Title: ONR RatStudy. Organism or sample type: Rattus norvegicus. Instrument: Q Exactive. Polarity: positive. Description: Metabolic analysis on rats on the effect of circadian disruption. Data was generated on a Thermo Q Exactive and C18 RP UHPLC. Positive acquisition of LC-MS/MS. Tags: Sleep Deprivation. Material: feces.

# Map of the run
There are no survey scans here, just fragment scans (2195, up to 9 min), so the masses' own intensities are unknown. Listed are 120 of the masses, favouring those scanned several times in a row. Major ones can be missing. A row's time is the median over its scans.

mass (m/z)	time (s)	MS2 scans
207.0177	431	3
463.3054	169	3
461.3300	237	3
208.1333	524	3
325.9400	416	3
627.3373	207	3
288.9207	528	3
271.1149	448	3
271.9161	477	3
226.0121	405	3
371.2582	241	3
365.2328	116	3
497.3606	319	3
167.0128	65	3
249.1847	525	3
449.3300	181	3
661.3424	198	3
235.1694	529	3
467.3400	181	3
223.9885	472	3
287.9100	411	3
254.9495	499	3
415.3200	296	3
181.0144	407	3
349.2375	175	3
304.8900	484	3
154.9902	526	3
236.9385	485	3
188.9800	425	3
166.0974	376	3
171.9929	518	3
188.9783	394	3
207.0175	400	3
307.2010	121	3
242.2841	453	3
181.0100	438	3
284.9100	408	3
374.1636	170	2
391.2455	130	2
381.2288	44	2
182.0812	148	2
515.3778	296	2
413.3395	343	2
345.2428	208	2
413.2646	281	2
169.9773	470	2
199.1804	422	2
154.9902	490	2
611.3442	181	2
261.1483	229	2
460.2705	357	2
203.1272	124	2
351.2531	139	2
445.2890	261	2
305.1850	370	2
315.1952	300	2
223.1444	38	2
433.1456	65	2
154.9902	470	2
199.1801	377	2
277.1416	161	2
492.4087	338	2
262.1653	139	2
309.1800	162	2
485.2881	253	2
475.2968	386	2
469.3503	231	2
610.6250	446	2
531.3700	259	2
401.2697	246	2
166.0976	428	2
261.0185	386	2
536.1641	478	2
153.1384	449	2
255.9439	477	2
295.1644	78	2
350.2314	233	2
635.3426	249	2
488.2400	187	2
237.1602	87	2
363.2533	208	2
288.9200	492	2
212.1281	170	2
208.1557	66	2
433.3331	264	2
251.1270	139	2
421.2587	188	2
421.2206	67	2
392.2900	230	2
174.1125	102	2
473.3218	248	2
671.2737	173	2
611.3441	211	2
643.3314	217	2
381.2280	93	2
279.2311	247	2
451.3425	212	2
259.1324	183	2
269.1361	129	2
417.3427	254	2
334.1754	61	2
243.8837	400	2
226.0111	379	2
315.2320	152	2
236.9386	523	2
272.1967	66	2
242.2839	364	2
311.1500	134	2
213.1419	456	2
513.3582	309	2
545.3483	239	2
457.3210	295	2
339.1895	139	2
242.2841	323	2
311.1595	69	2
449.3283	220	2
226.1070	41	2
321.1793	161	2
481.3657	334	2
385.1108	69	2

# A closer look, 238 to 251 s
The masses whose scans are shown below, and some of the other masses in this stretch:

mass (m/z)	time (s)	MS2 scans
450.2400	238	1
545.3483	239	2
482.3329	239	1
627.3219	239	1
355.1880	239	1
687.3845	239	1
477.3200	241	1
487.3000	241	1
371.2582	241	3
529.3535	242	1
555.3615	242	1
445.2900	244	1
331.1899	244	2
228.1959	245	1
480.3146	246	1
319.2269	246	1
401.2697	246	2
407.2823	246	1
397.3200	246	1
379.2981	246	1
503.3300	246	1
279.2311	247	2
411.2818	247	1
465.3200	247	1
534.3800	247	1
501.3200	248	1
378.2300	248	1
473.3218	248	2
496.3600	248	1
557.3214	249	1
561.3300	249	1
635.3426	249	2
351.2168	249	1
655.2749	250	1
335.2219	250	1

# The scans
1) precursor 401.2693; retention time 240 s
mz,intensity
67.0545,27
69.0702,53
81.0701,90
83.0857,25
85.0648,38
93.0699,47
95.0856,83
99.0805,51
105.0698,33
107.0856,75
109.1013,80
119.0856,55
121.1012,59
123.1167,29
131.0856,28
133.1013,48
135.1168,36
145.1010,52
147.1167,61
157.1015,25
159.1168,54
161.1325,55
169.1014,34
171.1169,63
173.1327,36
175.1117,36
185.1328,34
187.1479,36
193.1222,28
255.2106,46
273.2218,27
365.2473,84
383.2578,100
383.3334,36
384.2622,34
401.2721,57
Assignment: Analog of Bufalin (CC12CCC(O)CC1CCC1C2CCC2(C)C(c3ccc(=O)oc3)CCC12O); mass difference +14.0157, +CH2. Ion C25H37O4+, neutral C25H36O4. Likely change: one more CH2 (methylated form or homolog). Treat the relationship as a lead only.
Fragment ions: 401.2721 C25H37O4+ (precursor) | 383.2578 C25H35O3+ loss of H2O | 365.2473 C25H33O2+ loss of 2 H2O | 255.2106 C19H27+ | 187.1479 C14H19+ | 185.1328 C14H17+ | 175.1117 C12H15O+ | 173.1327 C13H17+ | 171.1169 C13H15+ | 169.1014 C13H13+ | 161.1325 C12H17+ | 159.1168 C12H15+ | 157.1015 C12H13+ | 147.1167 C11H15+ | 145.1010 C11H13+ | 135.1168 C10H15+ | 133.1013 C10H13+ | 131.0856 C10H11+ | 123.1167 C9H15+ | 119.0856 C9H11+ | 109.1013 C8H13+ | 107.0856 C8H11+ | 105.0698 C8H9+ | 95.0856 C7H11+ | 93.0699 C7H9+ | 83.0857 C6H11+ | 81.0701 C6H9+ | 67.0545 C5H7+

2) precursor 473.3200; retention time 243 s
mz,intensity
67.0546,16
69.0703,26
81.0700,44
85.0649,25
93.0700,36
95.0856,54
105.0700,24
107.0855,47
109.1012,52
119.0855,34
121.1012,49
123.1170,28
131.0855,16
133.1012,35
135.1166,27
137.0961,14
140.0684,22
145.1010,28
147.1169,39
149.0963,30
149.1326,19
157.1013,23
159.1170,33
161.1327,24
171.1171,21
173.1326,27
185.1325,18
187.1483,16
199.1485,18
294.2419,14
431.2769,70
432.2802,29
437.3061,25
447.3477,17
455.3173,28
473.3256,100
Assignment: Ion C27H46NaO5+, likely [M+Na]+ of C27H46O5; structure open. (p = 0.74).
Fragment ions: 473.3256 C27H46NaO5+ (precursor) | 431.2769 C24H40NaO5+ loss of C3H6 | 199.1485 C15H19+ | 187.1483 C14H19+ | 185.1325 C14H17+ | 173.1326 C13H17+ | 171.1171 C13H15+ | 161.1327 C12H17+ | 159.1170 C12H15+ | 157.1013 C12H13+ | 149.1326 C11H17+ | 149.0963 C10H13O+ | 147.1169 C11H15+ | 145.1010 C11H13+ | 137.0961 C9H13O+ | 135.1166 C10H15+ | 133.1012 C10H13+ | 131.0855 C10H11+ | 123.1170 C9H15+ | 119.0855 C9H11+ | 109.1012 C8H13+ | 107.0855 C8H11+ | 105.0700 C8H9+ | 95.0856 C7H11+ | 93.0700 C7H9+ | 85.0649 C5H9O+ | 81.0700 C6H9+ | 69.0703 C5H9+ | 67.0546 C5H7+
Ranked candidates for C27H46O5 [M+Na]+: CC(C)OC(=O)CCC(C)C1CCC2C3C(O)C(O)C4CC(O)CCC4(C)C3CCC12C, p=0.14 | CCCOC(=O)CCC(C)C1CCC2C3C(O)CC4CC(O)CCC4(C)C3CC(O)C12C, p=0.03 | not listed, p=0.83

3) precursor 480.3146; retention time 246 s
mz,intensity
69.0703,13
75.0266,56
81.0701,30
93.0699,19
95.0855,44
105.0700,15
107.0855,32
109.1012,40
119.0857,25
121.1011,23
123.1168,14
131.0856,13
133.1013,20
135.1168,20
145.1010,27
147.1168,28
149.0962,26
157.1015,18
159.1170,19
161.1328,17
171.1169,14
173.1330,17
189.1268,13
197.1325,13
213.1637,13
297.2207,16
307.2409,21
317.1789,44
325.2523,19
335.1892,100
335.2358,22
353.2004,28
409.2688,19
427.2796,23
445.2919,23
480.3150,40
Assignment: Ion C27H46NO4S+, likely [M+H]+ of C27H45NO4S; structure open. (p = 0.85). Likely class: Steroids and steroid derivatives. This scan alone may not settle the call.
Fragment ions: 480.3150 C27H46NO4S+ (precursor) | 353.2004 C19H31NO3S+• | 335.2358 C24H31O+ | 335.1892 C19H29NO2S+• | 325.2523 C23H33O+ | 317.1789 C16H29O4S+ | 297.2207 C21H29O+ | 213.1637 C16H21+ | 197.1325 C15H17+ | 189.1268 C13H17O+ | 173.1330 C13H17+ | 171.1169 C13H15+ | 161.1328 C12H17+ | 159.1170 C12H15+ | 157.1015 C12H13+ | 149.0962 C10H13O+ | 147.1168 C11H15+ | 145.1010 C11H13+ | 135.1168 C10H15+ | 133.1013 C10H13+ | 131.0856 C10H11+ | 123.1168 C9H15+ | 119.0857 C9H11+ | 109.1012 C8H13+ | 107.0855 C8H11+ | 105.0700 C8H9+ | 95.0855 C7H11+ | 93.0699 C7H9+ | 81.0701 C6H9+ | 75.0266 C3H7S+ | 69.0703 C5H9+
Ranked candidates for C27H45NO4S [M+H]+: CSCCNC(=O)CCC(C)C1CCC2C3C(O)CC4CC(O)CCC4(C)C3CC(=O)C12C (in silico), p=0.18 | not listed, p=0.82

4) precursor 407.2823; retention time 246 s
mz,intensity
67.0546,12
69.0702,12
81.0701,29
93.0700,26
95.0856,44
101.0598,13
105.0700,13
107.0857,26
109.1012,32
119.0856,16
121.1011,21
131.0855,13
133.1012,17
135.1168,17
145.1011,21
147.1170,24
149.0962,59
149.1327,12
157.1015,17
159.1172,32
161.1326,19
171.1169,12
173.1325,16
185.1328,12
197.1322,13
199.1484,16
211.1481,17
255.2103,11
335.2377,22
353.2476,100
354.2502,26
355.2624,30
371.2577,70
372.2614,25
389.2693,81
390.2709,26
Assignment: Ion C24H39O5+, likely [M+H]+ of C24H38O5; structure open. This scan alone may not settle the call. (p = 0.78).
Fragment ions: 389.2693 C24H37O4+ loss of H2O | 371.2577 C24H35O3+ loss of 2 H2O | 353.2476 C24H33O2+ loss of 3 H2O | 335.2377 C24H31O+ | 255.2103 C19H27+ | 211.1481 C16H19+ | 199.1484 C15H19+ | 197.1322 C15H17+ | 185.1328 C14H17+ | 173.1325 C13H17+ | 171.1169 C13H15+ | 161.1326 C12H17+ | 159.1172 C12H15+ | 157.1015 C12H13+ | 149.1327 C11H17+ | 149.0962 C10H13O+ | 147.1170 C11H15+ | 145.1011 C11H13+ | 135.1168 C10H15+ | 133.1012 C10H13+ | 131.0855 C10H11+ | 119.0856 C9H11+ | 109.1012 C8H13+ | 107.0857 C8H11+ | 105.0700 C8H9+ | 101.0598 C5H9O2+ | 95.0856 C7H11+ | 93.0700 C7H9+ | 81.0701 C6H9+ | 69.0702 C5H9+ | 67.0546 C5H7+

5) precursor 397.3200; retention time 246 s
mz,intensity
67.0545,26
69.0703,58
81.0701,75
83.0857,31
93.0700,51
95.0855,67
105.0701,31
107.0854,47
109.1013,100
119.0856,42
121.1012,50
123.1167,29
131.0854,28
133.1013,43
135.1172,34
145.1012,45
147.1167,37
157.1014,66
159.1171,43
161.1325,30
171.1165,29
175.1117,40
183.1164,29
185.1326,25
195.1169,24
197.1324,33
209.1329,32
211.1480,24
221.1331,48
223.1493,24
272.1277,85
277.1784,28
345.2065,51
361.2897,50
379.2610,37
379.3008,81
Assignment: Low-mass fragments fit 171.1165 C13H15+, 161.1325 C12H17+, 159.1171 C12H15+, 157.1014 C12H13+, 147.1167 C11H15+, 145.1012 C11H13+, 135.1172 C10H15+, 133.1013 C10H13+, 131.0854 C10H11+, 123.1167 C9H15+, 119.0856 C9H11+, 109.1013 C8H13+, 107.0854 C8H11+, 105.0701 C8H9+, 95.0855 C7H11+, 93.0700 C7H9+, 83.0857 C6H11+, 81.0701 C6H9+, 69.0703 C5H9+, 67.0545 C5H7+. No confident formula. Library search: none.

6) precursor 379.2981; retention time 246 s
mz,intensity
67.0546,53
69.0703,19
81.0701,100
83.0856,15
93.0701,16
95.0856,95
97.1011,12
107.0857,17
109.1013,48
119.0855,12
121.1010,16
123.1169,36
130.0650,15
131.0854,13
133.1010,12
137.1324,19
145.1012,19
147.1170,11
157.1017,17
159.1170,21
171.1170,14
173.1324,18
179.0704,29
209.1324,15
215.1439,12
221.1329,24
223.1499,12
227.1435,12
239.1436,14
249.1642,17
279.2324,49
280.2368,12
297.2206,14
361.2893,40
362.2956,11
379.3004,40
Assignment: Ion formula probably C27H39O+. This ion alone may not settle the call. (p = 0.77).
Fragment ions: 379.3004 C27H39O+ (precursor) | 361.2893 C27H37+ loss of H2O | 297.2206 C21H29O+ loss of C6H10 | 249.1642 C19H21+ | 239.1436 C17H19O+ | 227.1435 C16H19O+ | 221.1329 C17H17+ | 215.1439 C15H19O+ | 209.1324 C16H17+ | 173.1324 C13H17+ | 171.1170 C13H15+ | 159.1170 C12H15+ | 157.1017 C12H13+ | 147.1170 C11H15+ | 145.1012 C11H13+ | 137.1324 C10H17+ | 133.1010 C10H13+ | 131.0854 C10H11+ | 123.1169 C9H15+ | 119.0855 C9H11+ | 109.1013 C8H13+ | 107.0857 C8H11+ | 97.1011 C7H13+ | 95.0856 C7H11+ | 93.0701 C7H9+ | 83.0856 C6H11+ | 81.0701 C6H9+ | 69.0703 C5H9+ | 67.0546 C5H7+

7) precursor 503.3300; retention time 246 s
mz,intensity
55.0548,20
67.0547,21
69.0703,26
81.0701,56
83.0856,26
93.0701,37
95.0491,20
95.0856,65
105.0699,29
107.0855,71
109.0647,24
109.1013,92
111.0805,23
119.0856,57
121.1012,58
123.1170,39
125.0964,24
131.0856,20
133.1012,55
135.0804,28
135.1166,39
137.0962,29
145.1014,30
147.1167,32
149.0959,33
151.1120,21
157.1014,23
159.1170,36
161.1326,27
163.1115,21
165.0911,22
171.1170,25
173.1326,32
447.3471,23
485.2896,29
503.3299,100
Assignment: Low-mass fragments fit 173.1326 C13H17+, 171.1170 C13H15+, 161.1326 C12H17+, 159.1170 C12H15+, 157.1014 C12H13+, 147.1167 C11H15+, 145.1014 C11H13+, 135.1166 C10H15+, 133.1012 C10H13+, 131.0856 C10H11+, 123.1170 C9H15+, 119.0856 C9H11+, 109.1013 C8H13+, 107.0855 C8H11+, 105.0699 C8H9+, 95.0856 C7H11+, 93.0701 C7H9+, 83.0856 C6H11+, 81.0701 C6H9+, 69.0703 C5H9+, 67.0547 C5H7+, 55.0548 C4H7+. Formula candidates: C29H47N2O3S+, score 0.15; C30H48O4P+, score 0.08. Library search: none.

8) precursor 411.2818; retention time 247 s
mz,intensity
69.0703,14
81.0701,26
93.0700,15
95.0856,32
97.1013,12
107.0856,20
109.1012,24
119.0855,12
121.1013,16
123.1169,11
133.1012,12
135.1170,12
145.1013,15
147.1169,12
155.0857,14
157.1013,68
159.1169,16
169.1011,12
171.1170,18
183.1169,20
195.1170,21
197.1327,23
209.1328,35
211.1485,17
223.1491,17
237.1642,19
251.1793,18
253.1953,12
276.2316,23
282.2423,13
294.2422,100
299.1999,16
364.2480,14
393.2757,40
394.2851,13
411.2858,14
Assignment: Low-mass fragments fit 171.1170 C13H15+, 169.1011 C13H13+, 159.1169 C12H15+, 157.1013 C12H13+, 155.0857 C12H11+, 147.1169 C11H15+, 145.1013 C11H13+, 135.1170 C10H15+, 133.1012 C10H13+, 123.1169 C9H15+, 119.0855 C9H11+, 109.1012 C8H13+, 107.0856 C8H11+, 97.1013 C7H13+, 95.0856 C7H11+, 93.0700 C7H9+, 81.0701 C6H9+, 69.0703 C5H9+. No confident formula. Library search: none.

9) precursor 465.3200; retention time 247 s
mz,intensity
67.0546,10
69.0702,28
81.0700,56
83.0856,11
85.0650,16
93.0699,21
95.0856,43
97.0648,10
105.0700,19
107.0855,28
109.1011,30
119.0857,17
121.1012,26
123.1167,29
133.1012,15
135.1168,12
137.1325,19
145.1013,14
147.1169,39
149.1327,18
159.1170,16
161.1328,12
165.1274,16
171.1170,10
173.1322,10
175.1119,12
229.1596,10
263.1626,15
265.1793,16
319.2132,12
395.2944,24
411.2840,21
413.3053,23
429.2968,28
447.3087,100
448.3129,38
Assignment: Ion formula probably C27H45O6+. This scan alone may not settle the call. (p = 0.75).
Fragment ions: 447.3087 C27H43O5+ loss of H2O | 319.2132 C16H31O6+ | 265.1793 C16H25O3+ | 263.1626 C16H23O3+ | 229.1596 C16H21O+ | 175.1119 C12H15O+ | 173.1322 C13H17+ | 171.1170 C13H15+ | 165.1274 C11H17O+ | 161.1328 C12H17+ | 159.1170 C12H15+ | 149.1327 C11H17+ | 147.1169 C11H15+ | 145.1013 C11H13+ | 137.1325 C10H17+ | 135.1168 C10H15+ | 133.1012 C10H13+ | 123.1167 C9H15+ | 119.0857 C9H11+ | 109.1011 C8H13+ | 107.0855 C8H11+ | 105.0700 C8H9+ | 97.0648 C6H9O+ | 95.0856 C7H11+ | 93.0699 C7H9+ | 85.0650 C5H9O+ | 83.0856 C6H11+ | 81.0700 C6H9+ | 69.0702 C5H9+ | 67.0546 C5H7+

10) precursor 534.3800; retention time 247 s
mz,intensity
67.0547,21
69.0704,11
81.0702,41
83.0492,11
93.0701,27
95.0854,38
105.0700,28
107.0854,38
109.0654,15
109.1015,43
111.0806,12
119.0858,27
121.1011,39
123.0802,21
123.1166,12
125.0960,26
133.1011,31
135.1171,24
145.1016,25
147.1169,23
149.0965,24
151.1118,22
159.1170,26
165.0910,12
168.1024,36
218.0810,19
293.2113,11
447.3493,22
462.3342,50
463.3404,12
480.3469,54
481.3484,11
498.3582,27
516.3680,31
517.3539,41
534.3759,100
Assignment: Ion C31H52NO6+, likely [M+H]+ of C31H51NO6; structure open. (p = 0.80).
Fragment ions: 534.3759 C31H52NO6+ (precursor) | 517.3539 C31H49O6+ loss of NH3 | 516.3680 C31H50NO5+ loss of H2O | 498.3582 C31H48NO4+ loss of 2 H2O | 480.3469 C31H46NO3+ loss of 3 H2O | 293.2113 C18H29O3+ | 218.0810 C12H12NO3+ | 168.1024 C9H14NO2+ | 165.0910 C10H13O2+ | 159.1170 C12H15+ | 151.1118 C10H15O+ | 149.0965 C10H13O+ | 147.1169 C11H15+ | 145.1016 C11H13+ | 135.1171 C10H15+ | 133.1011 C10H13+ | 125.0960 C8H13O+ | 123.1166 C9H15+ | 123.0802 C8H11O+ | 119.0858 C9H11+ | 111.0806 C7H11O+ | 109.1015 C8H13+ | 109.0654 C7H9O+ | 107.0854 C8H11+ | 105.0700 C8H9+ | 95.0854 C7H11+ | 93.0701 C7H9+ | 83.0492 C5H7O+ | 81.0702 C6H9+ | 69.0704 C5H9+ | 67.0547 C5H7+

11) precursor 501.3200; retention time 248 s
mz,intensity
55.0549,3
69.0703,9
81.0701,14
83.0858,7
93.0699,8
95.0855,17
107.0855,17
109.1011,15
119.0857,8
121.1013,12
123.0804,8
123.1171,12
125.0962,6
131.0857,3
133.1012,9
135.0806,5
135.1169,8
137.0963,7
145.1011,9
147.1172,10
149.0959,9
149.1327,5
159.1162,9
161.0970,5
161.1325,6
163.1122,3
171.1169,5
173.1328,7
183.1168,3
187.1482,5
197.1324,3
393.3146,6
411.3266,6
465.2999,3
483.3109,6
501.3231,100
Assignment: Composition C30H45O6+; not identified further. (p = 0.99).
Fragment ions: 501.3231 C30H45O6+ (precursor) | 483.3109 C30H43O5+ loss of H2O | 465.2999 C30H41O4+ loss of 2 H2O | 411.3266 C28H43O2+ loss of C2H2O4 | 393.3146 C28H41O+ | 197.1324 C15H17+ | 187.1482 C14H19+ | 183.1168 C14H15+ | 173.1328 C13H17+ | 171.1169 C13H15+ | 163.1122 C11H15O+ | 161.1325 C12H17+ | 161.0970 C11H13O+ | 159.1162 C12H15+ | 149.1327 C11H17+ | 149.0959 C10H13O+ | 147.1172 C11H15+ | 145.1011 C11H13+ | 137.0963 C9H13O+ | 135.1169 C10H15+ | 135.0806 C9H11O+ | 133.1012 C10H13+ | 131.0857 C10H11+ | 125.0962 C8H13O+ | 123.1171 C9H15+ | 123.0804 C8H11O+ | 119.0857 C9H11+ | 109.1011 C8H13+ | 107.0855 C8H11+ | 95.0855 C7H11+ | 93.0699 C7H9+ | 83.0858 C6H11+ | 81.0701 C6H9+ | 69.0703 C5H9+ | 55.0549 C4H7+

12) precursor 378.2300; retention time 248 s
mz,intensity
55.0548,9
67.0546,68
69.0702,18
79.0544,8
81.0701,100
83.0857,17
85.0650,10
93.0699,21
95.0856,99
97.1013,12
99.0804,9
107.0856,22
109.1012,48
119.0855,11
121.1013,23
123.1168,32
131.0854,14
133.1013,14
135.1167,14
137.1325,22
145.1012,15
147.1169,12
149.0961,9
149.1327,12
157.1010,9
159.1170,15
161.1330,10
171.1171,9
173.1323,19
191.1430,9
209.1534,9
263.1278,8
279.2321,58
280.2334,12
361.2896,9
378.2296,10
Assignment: Ion C18H36NO5S+, likely [M+NH4]+ of C18H32O5S; structure open. (p = 0.79).
Fragment ions: 378.2296 C18H36NO5S+ (precursor) | 279.2321 C18H31O2+ | 209.1534 C13H21O2+ | 191.1430 C13H19O+ | 173.1323 C13H17+ | 171.1171 C13H15+ | 161.1330 C12H17+ | 159.1170 C12H15+ | 157.1010 C12H13+ | 149.1327 C11H17+ | 149.0961 C10H13O+ | 147.1169 C11H15+ | 145.1012 C11H13+ | 137.1325 C10H17+ | 135.1167 C10H15+ | 133.1013 C10H13+ | 131.0854 C10H11+ | 123.1168 C9H15+ | 119.0855 C9H11+ | 109.1012 C8H13+ | 107.0856 C8H11+ | 99.0804 C6H11O+ | 97.1013 C7H13+ | 95.0856 C7H11+ | 93.0699 C7H9+ | 85.0650 C5H9O+ | 83.0857 C6H11+ | 81.0701 C6H9+ | 79.0544 C6H7+ | 69.0702 C5H9+ | 67.0546 C5H7+ | 55.0548 C4H7+

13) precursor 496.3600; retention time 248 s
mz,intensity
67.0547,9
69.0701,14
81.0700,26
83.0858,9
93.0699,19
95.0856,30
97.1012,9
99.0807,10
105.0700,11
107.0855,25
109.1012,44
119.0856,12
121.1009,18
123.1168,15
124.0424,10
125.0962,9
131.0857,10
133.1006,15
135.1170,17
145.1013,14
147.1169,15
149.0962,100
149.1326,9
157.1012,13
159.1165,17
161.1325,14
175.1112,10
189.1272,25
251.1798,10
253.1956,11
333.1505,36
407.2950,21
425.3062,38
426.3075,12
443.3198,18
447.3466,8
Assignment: Low-mass fragments fit 161.1325 C12H17+, 159.1165 C12H15+, 157.1012 C12H13+, 149.1326 C11H17+, 147.1169 C11H15+, 145.1013 C11H13+, 135.1170 C10H15+, 133.1006 C10H13+, 131.0857 C10H11+, 123.1168 C9H15+, 119.0856 C9H11+, 109.1012 C8H13+, 107.0855 C8H11+, 105.0700 C8H9+, 97.1012 C7H13+, 95.0856 C7H11+, 93.0699 C7H9+, 83.0858 C6H11+, 81.0700 C6H9+, 69.0701 C5H9+, 67.0547 C5H7+. Formula candidates: C28H50NO6+, score 0.17. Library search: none.

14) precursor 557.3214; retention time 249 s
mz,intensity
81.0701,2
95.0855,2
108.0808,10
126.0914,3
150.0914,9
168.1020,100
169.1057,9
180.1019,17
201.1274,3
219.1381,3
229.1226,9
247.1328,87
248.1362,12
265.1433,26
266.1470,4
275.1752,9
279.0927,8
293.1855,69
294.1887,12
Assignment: Low-mass fragments fit 108.0808 C7H10N+. Formula candidates: C31H45N2O7+, score 0.09. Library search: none.

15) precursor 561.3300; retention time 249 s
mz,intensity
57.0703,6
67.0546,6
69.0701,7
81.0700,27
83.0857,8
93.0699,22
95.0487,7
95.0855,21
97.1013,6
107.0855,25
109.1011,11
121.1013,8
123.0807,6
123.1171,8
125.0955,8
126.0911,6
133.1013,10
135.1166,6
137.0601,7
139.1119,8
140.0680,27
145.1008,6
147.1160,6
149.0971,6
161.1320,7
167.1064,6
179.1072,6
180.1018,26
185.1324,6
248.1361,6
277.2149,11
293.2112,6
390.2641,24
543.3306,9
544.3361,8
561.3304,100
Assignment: Low-mass fragments fit 161.1320 C12H17+, 149.0971 C10H13O+, 145.1008 C11H13+, 135.1166 C10H15+, 133.1013 C10H13+, 123.1171 C9H15+, 109.1011 C8H13+, 107.0855 C8H11+, 97.1013 C7H13+, 95.0855 C7H11+, 93.0699 C7H9+, 83.0857 C6H11+, 81.0700 C6H9+, 69.0701 C5H9+, 67.0546 C5H7+, 57.0703 C4H9+. No confident formula. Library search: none.

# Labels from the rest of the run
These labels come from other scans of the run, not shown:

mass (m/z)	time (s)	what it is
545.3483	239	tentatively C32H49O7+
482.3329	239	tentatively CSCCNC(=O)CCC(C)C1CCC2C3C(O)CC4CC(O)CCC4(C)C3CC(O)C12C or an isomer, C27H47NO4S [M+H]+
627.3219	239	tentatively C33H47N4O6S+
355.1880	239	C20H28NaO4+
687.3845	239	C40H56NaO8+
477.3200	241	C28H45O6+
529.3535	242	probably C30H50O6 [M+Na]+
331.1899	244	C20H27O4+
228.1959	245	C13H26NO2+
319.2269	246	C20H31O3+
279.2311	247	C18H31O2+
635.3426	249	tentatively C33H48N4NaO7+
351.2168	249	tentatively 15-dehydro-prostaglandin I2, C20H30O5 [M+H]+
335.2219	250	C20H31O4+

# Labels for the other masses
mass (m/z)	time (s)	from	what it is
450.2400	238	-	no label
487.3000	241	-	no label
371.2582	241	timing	probably [M+H-2H2O]+ of the molecule that gives 407.2823 (C24H38O5)
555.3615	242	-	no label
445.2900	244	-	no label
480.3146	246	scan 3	probably C27H45NO4S [M+H]+
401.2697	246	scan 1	C25H37O4+
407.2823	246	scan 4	probably C24H38O5 [M+H]+
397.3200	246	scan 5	no label
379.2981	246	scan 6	tentatively C27H39O+
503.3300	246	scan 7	no label
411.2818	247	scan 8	no label
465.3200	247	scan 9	tentatively C27H45O6+
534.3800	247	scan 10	probably C31H51NO6 [M+H]+
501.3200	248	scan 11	C30H45O6+
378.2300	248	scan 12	probably C18H32O5S [M+NH4]+
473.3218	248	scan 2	probably C27H46O5 [M+Na]+
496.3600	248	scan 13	no label
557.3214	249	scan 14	no label
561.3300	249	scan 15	no label
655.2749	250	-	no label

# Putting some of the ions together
- At 246 s, 2 masses probably come from one molecule, C24H38O5: 407.2823 [M+H]+ and 371.2582 [M+H-2H2O]+.